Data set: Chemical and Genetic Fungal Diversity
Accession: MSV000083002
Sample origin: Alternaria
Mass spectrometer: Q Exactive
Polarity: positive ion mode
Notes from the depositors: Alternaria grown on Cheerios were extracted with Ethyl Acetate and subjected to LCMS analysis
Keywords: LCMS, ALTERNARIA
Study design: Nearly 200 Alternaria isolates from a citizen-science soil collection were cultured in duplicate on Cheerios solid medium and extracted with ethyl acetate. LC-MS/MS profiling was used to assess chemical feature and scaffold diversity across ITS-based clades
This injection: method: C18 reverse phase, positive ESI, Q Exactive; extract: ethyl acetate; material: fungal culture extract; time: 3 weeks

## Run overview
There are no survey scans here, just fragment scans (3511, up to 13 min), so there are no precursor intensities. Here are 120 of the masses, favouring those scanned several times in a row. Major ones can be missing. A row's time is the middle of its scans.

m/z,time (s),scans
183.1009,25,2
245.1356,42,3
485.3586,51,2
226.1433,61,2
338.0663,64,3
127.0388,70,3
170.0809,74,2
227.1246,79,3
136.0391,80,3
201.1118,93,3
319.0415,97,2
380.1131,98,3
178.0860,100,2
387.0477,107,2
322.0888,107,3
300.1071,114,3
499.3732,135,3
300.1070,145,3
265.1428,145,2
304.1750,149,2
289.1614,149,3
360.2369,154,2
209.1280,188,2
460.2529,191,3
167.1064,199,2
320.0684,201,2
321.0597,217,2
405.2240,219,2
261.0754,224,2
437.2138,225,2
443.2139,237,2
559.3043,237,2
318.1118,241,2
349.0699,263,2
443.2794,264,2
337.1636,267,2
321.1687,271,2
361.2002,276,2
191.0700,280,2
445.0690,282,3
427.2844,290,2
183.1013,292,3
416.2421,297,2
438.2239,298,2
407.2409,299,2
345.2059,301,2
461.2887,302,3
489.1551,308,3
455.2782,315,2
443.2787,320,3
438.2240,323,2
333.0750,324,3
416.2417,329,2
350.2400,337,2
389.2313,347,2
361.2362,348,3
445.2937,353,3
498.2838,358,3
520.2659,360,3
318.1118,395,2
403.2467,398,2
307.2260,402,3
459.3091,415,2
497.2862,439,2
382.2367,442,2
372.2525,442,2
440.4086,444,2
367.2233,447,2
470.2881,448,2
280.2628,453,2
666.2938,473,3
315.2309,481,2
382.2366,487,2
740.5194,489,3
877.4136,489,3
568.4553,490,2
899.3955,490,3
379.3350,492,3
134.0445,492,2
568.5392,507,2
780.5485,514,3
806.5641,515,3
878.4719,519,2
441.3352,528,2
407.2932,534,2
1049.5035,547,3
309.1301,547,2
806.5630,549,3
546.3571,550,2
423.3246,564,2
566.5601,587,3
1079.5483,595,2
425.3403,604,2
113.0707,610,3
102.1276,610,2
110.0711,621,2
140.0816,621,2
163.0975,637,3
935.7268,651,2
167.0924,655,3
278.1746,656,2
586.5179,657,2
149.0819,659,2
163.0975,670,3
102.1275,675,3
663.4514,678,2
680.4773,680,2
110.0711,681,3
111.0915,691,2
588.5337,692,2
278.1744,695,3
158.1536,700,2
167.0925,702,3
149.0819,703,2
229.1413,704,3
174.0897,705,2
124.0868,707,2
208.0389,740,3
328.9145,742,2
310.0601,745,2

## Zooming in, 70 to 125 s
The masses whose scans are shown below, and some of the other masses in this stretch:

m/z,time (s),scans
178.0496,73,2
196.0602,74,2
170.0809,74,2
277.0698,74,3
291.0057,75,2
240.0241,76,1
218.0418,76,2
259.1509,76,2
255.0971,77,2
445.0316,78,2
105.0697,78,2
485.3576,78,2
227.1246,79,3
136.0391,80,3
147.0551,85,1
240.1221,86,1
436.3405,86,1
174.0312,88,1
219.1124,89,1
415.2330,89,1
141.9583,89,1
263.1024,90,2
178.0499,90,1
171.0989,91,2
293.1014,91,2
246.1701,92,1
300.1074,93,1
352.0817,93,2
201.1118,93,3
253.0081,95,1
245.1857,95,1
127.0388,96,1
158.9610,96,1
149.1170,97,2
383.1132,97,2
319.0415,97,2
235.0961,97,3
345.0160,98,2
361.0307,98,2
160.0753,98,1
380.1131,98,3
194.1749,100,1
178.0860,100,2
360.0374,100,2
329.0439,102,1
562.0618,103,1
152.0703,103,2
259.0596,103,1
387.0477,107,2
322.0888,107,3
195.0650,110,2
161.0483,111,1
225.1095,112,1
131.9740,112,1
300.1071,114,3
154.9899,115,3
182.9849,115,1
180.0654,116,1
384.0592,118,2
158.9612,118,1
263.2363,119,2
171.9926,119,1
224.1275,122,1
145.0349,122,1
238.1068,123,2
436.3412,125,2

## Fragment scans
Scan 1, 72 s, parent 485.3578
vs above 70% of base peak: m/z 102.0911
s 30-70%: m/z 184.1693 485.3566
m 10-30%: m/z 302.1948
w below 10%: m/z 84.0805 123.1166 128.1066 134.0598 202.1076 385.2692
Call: Ion C26H49N2O6+, likely [M+H]+ of C26H48N2O6; structure open. Class: Piperidines.
Assigned peaks: m/z 485.3566 C26H49N2O6+ (precursor); m/z 385.2692 C20H37N2O5+ (C6H12O lost); m/z 302.1948 C15H28NO5+ (C11H21NO lost); m/z 184.1693 C11H22NO+; m/z 134.0598 C8H8NO+; m/z 128.1066 C7H14NO+; m/z 123.1166 C9H15+; m/z 102.0911 C5H12NO+; m/z 84.0805 C5H10N+
Structure candidates for C26H48N2O6 [M+H]+, most likely first: CC1(C)CC(OC(=O)CCC(=O)OC2CC(C)(C)N(CCO)C(C)(C)C2)CC(C)(C)N1CCO, p=0.49; CCON1C(C)(C)CC(OC(=O)CCC(=O)OC2CC(C)(C)N(OCC)C(C)(C)C2)CC1(C)C, p=0.05; something else, p=0.46

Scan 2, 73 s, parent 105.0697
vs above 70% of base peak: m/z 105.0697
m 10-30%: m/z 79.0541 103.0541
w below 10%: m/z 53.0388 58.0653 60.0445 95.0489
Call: The ion is C8H9+. May be an in-source fragment.
Assigned peaks: m/z 105.0697 C8H9+ (precursor); m/z 79.0541 C6H7+ (C2H2 lost); m/z 53.0388 C4H5+ (C4H4 lost)

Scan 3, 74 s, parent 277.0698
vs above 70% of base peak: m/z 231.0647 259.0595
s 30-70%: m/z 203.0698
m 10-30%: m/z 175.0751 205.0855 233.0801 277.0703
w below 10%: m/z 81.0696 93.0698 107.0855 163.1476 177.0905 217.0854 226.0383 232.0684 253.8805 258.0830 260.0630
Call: Ion C14H13O6+, likely [M+H]+ of C14H12O6; structure open.
Assigned peaks: m/z 277.0703 C14H13O6+ (precursor); m/z 259.0595 C14H11O5+ (H2O lost); m/z 233.0801 C13H13O4+ (CO2 lost); m/z 231.0647 C13H11O4+ (CH2O2 lost); m/z 205.0855 C12H13O3+ (C2O3 lost); m/z 203.0698 C12H11O3+ (C2H2O3 lost); m/z 177.0905 C11H13O2+ (C3O4 lost); m/z 175.0751 C11H11O2+ (C3H2O4 lost); m/z 93.0698 C7H9+ (C7H4O6 lost); m/z 81.0696 C6H9+ (C8H4O6 lost)

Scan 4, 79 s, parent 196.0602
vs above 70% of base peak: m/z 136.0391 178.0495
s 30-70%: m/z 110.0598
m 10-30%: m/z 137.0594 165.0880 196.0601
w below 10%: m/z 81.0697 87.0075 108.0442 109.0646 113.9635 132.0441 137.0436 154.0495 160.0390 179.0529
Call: Ion C9H10NO4+, likely [M+H]+ of C9H9NO4; structure open.
Assigned peaks: m/z 196.0601 C9H10NO4+ (precursor); m/z 178.0495 C9H8NO3+ (H2O lost); m/z 160.0390 C9H6NO2+ (2 H2O lost); m/z 154.0495 C7H8NO3+ (C2H2O lost); m/z 137.0594 C8H9O2+ (CHNO2 lost); m/z 136.0391 C7H6NO2+ (C2H4O2 lost); m/z 132.0441 C8H6NO+ (CH2O2 + H2O lost); m/z 110.0598 C6H8NO+ (C3H2O3 lost); m/z 109.0646 C7H9O+ (C2HNO3 lost); m/z 108.0442 C6H6NO+ (C3H4O3 lost); m/z 81.0697 C6H9+ (C3HNO4 lost)

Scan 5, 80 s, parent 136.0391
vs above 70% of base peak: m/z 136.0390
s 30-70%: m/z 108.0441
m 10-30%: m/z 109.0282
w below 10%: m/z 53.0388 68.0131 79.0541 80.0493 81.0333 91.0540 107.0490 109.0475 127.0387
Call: The ion is C7H6NO2+.
Assigned peaks: m/z 136.0390 C7H6NO2+ (precursor); m/z 109.0282 C6H5O2+ (HCN lost); m/z 108.0441 C6H6NO+ (CO lost); m/z 81.0333 C5H5O+ (C2HNO lost); m/z 80.0493 C5H6N+ (C2O2 lost); m/z 68.0131 C3H2NO+ (C4H4O lost)

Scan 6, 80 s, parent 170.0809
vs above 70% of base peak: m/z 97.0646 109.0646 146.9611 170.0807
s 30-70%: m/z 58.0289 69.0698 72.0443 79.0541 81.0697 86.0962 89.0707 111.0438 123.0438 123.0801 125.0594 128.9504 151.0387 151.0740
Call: The ion is C8H12NO3+.
Assigned peaks: m/z 170.0807 C8H12NO3+ (precursor); m/z 125.0594 C7H9O2+ (CH3NO lost); m/z 123.0438 C7H7O2+ (CH5NO lost); m/z 111.0438 C6H7O2+ (C2H5NO lost); m/z 109.0646 C7H9O+ (CH3NO2 lost); m/z 97.0646 C6H9O+ (C2H3NO2 lost); m/z 86.0962 C5H12N+ (C3O3 lost); m/z 81.0697 C6H9+ (C2H3NO3 lost); m/z 79.0541 C6H7+ (C2H5NO3 lost); m/z 72.0443 C3H6NO+ (C5H6O2 lost); m/z 69.0698 C5H9+ (C3H3NO3 lost); m/z 58.0289 C2H4NO+ (C6H8O2 lost)

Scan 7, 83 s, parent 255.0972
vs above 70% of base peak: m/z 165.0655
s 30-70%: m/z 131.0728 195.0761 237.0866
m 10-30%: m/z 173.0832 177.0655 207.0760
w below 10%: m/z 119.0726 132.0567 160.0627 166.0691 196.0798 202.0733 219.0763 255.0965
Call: The ion is C11H15N2O5+. Class: Benzene and substituted derivatives.
Assigned peaks: m/z 255.0965 C11H15N2O5+ (precursor); m/z 237.0866 C11H13N2O4+ (H2O lost); m/z 219.0763 C11H11N2O3+ (2 H2O lost); m/z 207.0760 C10H11N2O3+ (CH4O2 lost); m/z 195.0761 C9H11N2O3+ (C2H4O2 lost); m/z 177.0655 C9H9N2O2+ (C2H6O3 lost); m/z 165.0655 C8H9N2O2+ (C3H6O3 lost); m/z 131.0728 C9H9N+•

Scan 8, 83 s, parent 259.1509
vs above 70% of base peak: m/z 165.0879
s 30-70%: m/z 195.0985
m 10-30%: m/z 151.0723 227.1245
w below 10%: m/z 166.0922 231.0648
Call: Ion C9H19N6O3+, likely [M+H]+ of C9H18N6O3; structure open. Class: Triazines.
Assigned peaks: m/z 227.1245 C8H15N6O2+ (CH4O lost); m/z 195.0985 C7H11N6O+; m/z 165.0879 C6H9N6+
Structure candidates for C9H18N6O3 [M+H]+, most likely first: COCNc1nc(NCOC)nc(NCOC)n1, p=0.45; COCNc1nc(N)nc(N(COC)COC)n1, p=0.24; something else, p=0.31

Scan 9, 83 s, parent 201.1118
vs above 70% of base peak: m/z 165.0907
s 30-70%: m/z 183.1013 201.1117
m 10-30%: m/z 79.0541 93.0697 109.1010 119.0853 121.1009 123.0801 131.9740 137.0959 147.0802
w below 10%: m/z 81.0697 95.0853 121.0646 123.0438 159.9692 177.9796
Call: The ion is C10H17O4+.
Assigned peaks: m/z 201.1117 C10H17O4+ (precursor); m/z 183.1013 C10H15O3+ (H2O lost); m/z 165.0907 C10H13O2+ (2 H2O lost); m/z 147.0802 C10H11O+ (3 H2O lost); m/z 137.0959 C9H13O+ (CH2O2 + H2O lost); m/z 123.0801 C8H11O+ (C2H6O3 lost); m/z 123.0438 C7H7O2+; m/z 121.1009 C9H13+ (CH4O4 lost); m/z 121.0646 C8H9O+; m/z 119.0853 C9H11+; m/z 109.1010 C8H13+ (C2H4O4 lost); m/z 95.0853 C7H11+ (C3H6O4 lost); m/z 93.0697 C7H9+ (C3H8O4 lost); m/z 81.0697 C6H9+ (C4H8O4 lost); m/z 79.0541 C6H7+ (C4H10O4 lost)

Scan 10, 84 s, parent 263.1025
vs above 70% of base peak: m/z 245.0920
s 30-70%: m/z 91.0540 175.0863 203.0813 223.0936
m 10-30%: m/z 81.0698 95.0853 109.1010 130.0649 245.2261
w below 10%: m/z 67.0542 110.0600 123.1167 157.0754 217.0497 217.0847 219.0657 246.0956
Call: Ion C13H15N2O4+, likely [M+H]+ of C13H14N2O4; structure open. Class: Carboxylic acids and derivatives.
Assigned peaks: m/z 245.0920 C13H13N2O3+ (H2O lost); m/z 219.0657 C12H11O4+ (CH4N2 lost); m/z 217.0497 C12H9O4+ (CH6N2 lost); m/z 203.0813 C11H11N2O2+ (C2H4O2 lost); m/z 175.0863 C10H11N2O+ (C3H4O3 lost); m/z 157.0754 C10H9N2+ (C3H6O4 lost); m/z 130.0649 C9H8N+ (C4H7NO4 lost); m/z 110.0600 C6H8NO+ (C7H7NO3 lost); m/z 95.0853 C7H11+ (C6H4N2O4 lost); m/z 91.0540 C7H7+ (C6H8N2O4 lost); m/z 81.0698 C6H9+ (C7H6N2O4 lost); m/z 67.0542 C5H7+ (C8H8N2O4 lost)
Structure candidates for C13H14N2O4 [M+H]+, most likely first: O=C(O)CC1NC(=O)C(Cc2ccccc2)NC1=O, p=0.46; something else, p=0.54

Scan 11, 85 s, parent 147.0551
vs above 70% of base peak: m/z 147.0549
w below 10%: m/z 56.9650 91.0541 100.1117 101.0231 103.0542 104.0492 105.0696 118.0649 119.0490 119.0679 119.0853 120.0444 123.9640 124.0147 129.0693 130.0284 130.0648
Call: Ion C8H7N2O+, likely [M+H]+ of C8H6N2O; structure open.

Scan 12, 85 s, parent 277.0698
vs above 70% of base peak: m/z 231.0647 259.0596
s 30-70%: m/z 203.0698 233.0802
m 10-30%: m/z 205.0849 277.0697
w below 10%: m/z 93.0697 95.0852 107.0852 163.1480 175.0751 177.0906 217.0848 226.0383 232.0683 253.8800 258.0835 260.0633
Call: Ion C14H13O6+, likely [M+H]+ of C14H12O6; structure open.
Assigned peaks: m/z 277.0697 C14H13O6+ (precursor); m/z 259.0596 C14H11O5+ (H2O lost); m/z 233.0802 C13H13O4+ (CO2 lost); m/z 231.0647 C13H11O4+ (CH2O2 lost); m/z 205.0849 C12H13O3+ (C2O3 lost); m/z 203.0698 C12H11O3+ (C2H2O3 lost); m/z 177.0906 C11H13O2+ (C3O4 lost); m/z 175.0751 C11H11O2+ (C3H2O4 lost); m/z 93.0697 C7H9+ (C7H4O6 lost)

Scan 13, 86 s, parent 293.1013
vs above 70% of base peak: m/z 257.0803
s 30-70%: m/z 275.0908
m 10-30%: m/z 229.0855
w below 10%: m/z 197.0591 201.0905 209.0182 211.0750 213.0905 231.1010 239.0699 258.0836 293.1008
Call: Neutral formula C15H16O6 ([M+H]+); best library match Altenuene, SMILES COc1cc(O)c2c(c1)C1=CC(O)C(O)CC1(C)OC2=O. Class: Organoheterocyclic compounds / Benzopyrans.
Assigned peaks: m/z 293.1008 C15H17O6+ (precursor); m/z 275.0908 C15H15O5+ (H2O lost); m/z 257.0803 C15H13O4+ (2 H2O lost); m/z 239.0699 C15H11O3+ (3 H2O lost); m/z 231.1010 C14H15O3+ (CH2O3 lost); m/z 229.0855 C14H13O3+ (CH2O2 + H2O lost); m/z 213.0905 C14H13O2+ (CH4O4 lost); m/z 211.0750 C14H11O2+; m/z 201.0905 C13H13O2+ (C2H4O4 lost); m/z 197.0591 C13H9O2+

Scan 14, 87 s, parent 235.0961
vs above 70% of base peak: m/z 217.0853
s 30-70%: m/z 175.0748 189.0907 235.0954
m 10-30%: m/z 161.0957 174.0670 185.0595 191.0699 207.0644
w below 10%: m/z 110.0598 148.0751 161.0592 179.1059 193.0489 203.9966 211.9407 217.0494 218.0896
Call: Ion C13H15O4+, likely [M+H]+ of C13H14O4; structure open.
Assigned peaks: m/z 235.0954 C13H15O4+ (precursor); m/z 217.0853 C13H13O3+ (H2O lost); m/z 207.0644 C11H11O4+ (C2H4 lost); m/z 193.0489 C10H9O4+ (C3H6 lost); m/z 191.0699 C11H11O3+ (C2H4O lost); m/z 189.0907 C12H13O2+ (CH2O2 lost); m/z 185.0595 C12H9O2+; m/z 179.1059 C11H15O2+ (C2O2 lost); m/z 175.0748 C11H11O2+ (C2H4O2 lost); m/z 174.0670 C11H10O2+•; m/z 161.0957 C11H13O+ (C2H2O3 lost); m/z 161.0592 C10H9O2+ (C3H6O2 lost)

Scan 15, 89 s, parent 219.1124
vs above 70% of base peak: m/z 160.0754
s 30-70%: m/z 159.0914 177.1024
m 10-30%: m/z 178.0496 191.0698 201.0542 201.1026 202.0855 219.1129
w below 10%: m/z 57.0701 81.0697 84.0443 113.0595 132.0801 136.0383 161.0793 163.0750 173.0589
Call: Ion C12H15N2O2+, likely [M+H]+ of C12H14N2O2; structure open. Class: Indoles and derivatives.
Assigned peaks: m/z 219.1129 C12H15N2O2+ (precursor); m/z 202.0855 C12H12NO2+ (NH3 lost); m/z 201.1026 C12H13N2O+ (H2O lost); m/z 177.1024 C10H13N2O+ (C2H2O lost); m/z 173.0589 C11H9O2+ (CH6N2 lost); m/z 163.0750 C10H11O2+ (C2H4N2 lost); m/z 160.0754 C10H10NO+ (C2H5NO lost); m/z 159.0914 C10H11N2+ (C2H4O2 lost); m/z 136.0383 C7H6NO2+ (C5H9N lost); m/z 132.0801 C9H10N+ (C3H5NO2 lost); m/z 113.0595 C6H9O2+ (C6H6N2 lost); m/z 84.0443 C4H6NO+ (C8H9NO lost); m/z 81.0697 C6H9+ (C6H6N2O2 lost); m/z 57.0701 C4H9+ (C8H6N2O2 lost)

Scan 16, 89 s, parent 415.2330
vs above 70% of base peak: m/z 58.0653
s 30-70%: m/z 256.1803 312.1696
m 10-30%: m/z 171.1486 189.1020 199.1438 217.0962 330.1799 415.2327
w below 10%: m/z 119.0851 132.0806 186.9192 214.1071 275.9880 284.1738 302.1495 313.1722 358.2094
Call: C22H30N4O4, [M+H]+: Tentoxin or an isomer (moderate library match). CC(C)CC1NC(=O)C(C)N(C)C(=O)CNC(=O)C(=Cc2ccccc2)N(C)C1=O. Compound class: Organic acids and derivatives / Carboxylic acids and derivatives.
Assigned peaks: m/z 415.2327 C22H31N4O4+ (precursor); m/z 330.1799 C18H24N3O3+ (C4H7NO lost); m/z 312.1696 C18H22N3O2+ (C4H9NO2 lost); m/z 302.1495 C16H20N3O3+ (C6H11NO lost); m/z 256.1803 C16H22N3+ (C6H9NO4 lost); m/z 217.0962 C12H13N2O2+ (C10H18N2O2 lost); m/z 199.1438 C10H19N2O2+; m/z 189.1020 C11H13N2O+; m/z 171.1486 C9H19N2O+; m/z 132.0806 C9H10N+; m/z 58.0653 C3H8N+

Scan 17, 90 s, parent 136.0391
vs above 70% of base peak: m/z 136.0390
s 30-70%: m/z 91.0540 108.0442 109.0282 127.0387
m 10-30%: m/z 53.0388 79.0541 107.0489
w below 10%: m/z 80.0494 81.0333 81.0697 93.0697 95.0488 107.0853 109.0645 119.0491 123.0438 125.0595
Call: The ion is C7H6NO2+.
Assigned peaks: m/z 136.0390 C7H6NO2+ (precursor); m/z 109.0282 C6H5O2+ (HCN lost); m/z 108.0442 C6H6NO+ (CO lost); m/z 81.0333 C5H5O+ (C2HNO lost); m/z 80.0494 C5H6N+ (C2O2 lost); m/z 53.0388 C4H5+ (C3HNO2 lost)

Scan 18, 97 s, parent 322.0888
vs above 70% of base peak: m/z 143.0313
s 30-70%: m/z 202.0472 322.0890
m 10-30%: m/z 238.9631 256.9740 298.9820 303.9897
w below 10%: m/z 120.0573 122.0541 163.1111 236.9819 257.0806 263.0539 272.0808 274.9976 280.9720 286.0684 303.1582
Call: Ion C13H17NNaO7+, likely [M+Na]+ of C13H17NO7; structure open.
Assigned peaks: m/z 322.0890 C13H17NNaO7+ (precursor); m/z 202.0472 C9H9NNaO3+ (C4H8O4 lost); m/z 143.0313 C4H8NaO4+ (C9H9NO3 lost)
Structure candidates for C13H17NO7 [M+Na]+, most likely first: O=CC(Nc1ccc(C(=O)O)cc1)C(O)C(O)C(O)CO (in silico), p=0.11; Nc1ccc(C(=O)OC(C=O)C(O)C(O)C(O)CO)cc1, p=0.04; O=C(O)c1ccccc1NC1OC(CO)C(O)C(O)C1O, p=0.03; something else, p=0.82

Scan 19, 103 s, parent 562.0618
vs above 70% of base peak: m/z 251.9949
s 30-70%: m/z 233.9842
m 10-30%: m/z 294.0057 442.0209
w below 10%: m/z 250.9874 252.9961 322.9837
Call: Tentative formulas, best first: C15H20N3O20+ 0.10. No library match.

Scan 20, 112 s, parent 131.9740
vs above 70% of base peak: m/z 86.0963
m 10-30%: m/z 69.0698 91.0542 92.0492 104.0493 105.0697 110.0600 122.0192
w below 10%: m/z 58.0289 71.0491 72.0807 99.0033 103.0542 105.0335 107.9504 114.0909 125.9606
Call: No formula scored well. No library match.

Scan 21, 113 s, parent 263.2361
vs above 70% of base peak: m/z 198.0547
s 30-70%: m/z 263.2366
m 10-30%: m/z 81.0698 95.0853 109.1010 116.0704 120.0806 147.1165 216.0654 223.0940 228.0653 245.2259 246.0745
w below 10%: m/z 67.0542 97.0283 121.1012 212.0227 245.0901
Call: Neutral losses: H2O to 245.2259. Small ions: 147.1165 C11H15+, 121.1012 C9H13+, 109.1010 C8H13+, 95.0853 C7H11+, 81.0698 C6H9+, 67.0542 C5H7+. No formula scored well. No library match.

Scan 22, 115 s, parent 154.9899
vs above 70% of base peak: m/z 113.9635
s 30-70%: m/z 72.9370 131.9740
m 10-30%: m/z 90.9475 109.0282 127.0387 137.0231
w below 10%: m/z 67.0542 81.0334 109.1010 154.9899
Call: Reads as iron adduct ion (FeC4H7N2O+).

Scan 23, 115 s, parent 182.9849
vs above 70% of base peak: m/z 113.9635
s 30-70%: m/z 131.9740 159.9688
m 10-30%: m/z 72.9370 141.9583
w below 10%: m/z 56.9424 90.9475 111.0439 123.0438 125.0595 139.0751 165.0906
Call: Reads as inorganic or metal-containing ion.

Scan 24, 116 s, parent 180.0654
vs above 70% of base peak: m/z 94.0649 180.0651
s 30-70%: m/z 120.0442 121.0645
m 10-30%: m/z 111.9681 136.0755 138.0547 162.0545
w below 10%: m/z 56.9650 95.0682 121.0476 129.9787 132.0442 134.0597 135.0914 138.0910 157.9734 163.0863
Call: Level 3: C9H9NO3 | [M+H]+ | 4-Acetamidobenzoic acid or isomer | CC(=O)Nc1ccc(C(=O)O)cc1. Belongs to Benzenoids / Benzene and substituted derivatives.
Assigned peaks: m/z 180.0651 C9H10NO3+ (precursor); m/z 162.0545 C9H8NO2+ (H2O lost); m/z 138.0547 C7H8NO2+ (C2H2O lost); m/z 136.0755 C8H10NO+ (CO2 lost); m/z 134.0597 C8H8NO+ (CH2O2 lost); m/z 120.0442 C7H6NO+ (C2H4O2 lost); m/z 94.0649 C6H8N+ (C3H2O3 lost)

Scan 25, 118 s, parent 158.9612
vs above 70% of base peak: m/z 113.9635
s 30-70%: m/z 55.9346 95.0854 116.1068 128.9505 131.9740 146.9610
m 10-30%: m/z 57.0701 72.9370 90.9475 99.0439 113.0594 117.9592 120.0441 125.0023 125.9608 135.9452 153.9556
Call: Reads as iron adduct ion (FeC3H5NO3+).

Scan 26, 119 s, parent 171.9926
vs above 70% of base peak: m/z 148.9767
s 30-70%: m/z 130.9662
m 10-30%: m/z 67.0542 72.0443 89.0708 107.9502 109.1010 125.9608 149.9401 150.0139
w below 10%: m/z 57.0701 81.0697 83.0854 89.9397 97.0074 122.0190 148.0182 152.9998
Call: Reads as inorganic or metal-containing ion.

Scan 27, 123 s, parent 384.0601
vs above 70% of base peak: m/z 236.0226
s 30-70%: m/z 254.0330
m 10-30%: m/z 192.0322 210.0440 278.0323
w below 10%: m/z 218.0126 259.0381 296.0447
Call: No formula scored well. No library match.

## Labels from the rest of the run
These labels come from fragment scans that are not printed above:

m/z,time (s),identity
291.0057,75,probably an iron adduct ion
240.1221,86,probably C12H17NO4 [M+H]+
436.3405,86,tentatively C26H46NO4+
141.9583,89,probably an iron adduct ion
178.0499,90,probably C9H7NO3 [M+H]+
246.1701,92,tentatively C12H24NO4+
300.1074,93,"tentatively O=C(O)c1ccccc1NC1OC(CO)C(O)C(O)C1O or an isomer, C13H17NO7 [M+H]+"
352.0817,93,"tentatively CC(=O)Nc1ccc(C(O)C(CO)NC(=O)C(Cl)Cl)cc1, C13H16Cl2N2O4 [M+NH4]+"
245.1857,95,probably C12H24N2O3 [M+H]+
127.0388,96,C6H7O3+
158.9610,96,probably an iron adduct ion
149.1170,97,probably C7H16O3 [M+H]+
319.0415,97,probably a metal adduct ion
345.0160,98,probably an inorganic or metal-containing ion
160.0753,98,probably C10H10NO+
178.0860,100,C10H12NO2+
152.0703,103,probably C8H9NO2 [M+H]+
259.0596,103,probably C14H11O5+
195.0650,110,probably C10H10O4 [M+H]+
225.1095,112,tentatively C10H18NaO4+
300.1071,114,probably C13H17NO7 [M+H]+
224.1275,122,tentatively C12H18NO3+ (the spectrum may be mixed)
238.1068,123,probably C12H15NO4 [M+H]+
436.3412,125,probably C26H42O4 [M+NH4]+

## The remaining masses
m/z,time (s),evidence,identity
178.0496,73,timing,probably [M+H-H2O]+ of the molecule that gives 196.0602 (C9H9NO4)
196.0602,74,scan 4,probably C9H9NO4 [M+H]+
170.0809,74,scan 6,C8H12NO3+
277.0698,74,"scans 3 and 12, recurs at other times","probably C14H12O6 [M+H]+ (perhaps background, or a peak's tail)"
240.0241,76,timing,probably [M+2Na-H]+ of the molecule that gives 196.0602 (C9H9NO4)
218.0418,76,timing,probably [M+Na]+ of the molecule that gives 196.0602 (C9H9NO4)
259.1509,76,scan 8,probably C9H18N6O3 [M+H]+
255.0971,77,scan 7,C11H15N2O5+
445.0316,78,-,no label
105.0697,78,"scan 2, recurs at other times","C8H9+ (perhaps background, or a peak's tail)"
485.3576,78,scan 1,probably C26H48N2O6 [M+H]+
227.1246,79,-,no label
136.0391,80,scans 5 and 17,C7H6NO2+
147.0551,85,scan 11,probably C8H6N2O [M+H]+
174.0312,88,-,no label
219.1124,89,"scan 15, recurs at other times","probably C12H14N2O2 [M+H]+ (perhaps background, or a peak's tail)"
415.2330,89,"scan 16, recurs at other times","tentatively Tentoxin or an isomer, C22H30N4O4 [M+H]+ (perhaps background, or a peak's tail)"
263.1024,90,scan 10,probably C13H14N2O4 [M+H]+
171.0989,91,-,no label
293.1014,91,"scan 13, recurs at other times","putatively Altenuene, C15H16O6 [M+H]+ (perhaps background, or a peak's tail)"
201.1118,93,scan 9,C10H17O4+
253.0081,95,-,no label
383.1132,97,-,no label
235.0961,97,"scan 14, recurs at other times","probably C13H14O4 [M+H]+ (perhaps background, or a peak's tail)"
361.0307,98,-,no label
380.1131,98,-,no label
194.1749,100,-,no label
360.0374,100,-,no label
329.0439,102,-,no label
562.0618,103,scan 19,no label
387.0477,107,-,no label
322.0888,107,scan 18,probably C13H17NO7 [M+Na]+
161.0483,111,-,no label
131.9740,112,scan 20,no label
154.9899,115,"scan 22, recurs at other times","probably an iron adduct ion (perhaps background, or a peak's tail)"
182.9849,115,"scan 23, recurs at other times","probably an inorganic or metal-containing ion (perhaps background, or a peak's tail)"
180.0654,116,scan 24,"tentatively 4-Acetamidobenzoic acid or an isomer, C9H9NO3 [M+H]+"
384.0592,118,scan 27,no label
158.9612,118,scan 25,probably an iron adduct ion
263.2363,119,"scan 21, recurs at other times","no label (perhaps background, or a peak's tail)"
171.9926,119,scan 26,probably an inorganic or metal-containing ion
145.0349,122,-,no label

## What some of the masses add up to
- At 74 s, 4 masses probably come from one molecule, C9H9NO4: 196.0602 [M+H]+, 218.0418 [M+Na]+, 178.0496 [M+H-H2O]+ and 240.0241 [M+2Na-H]+.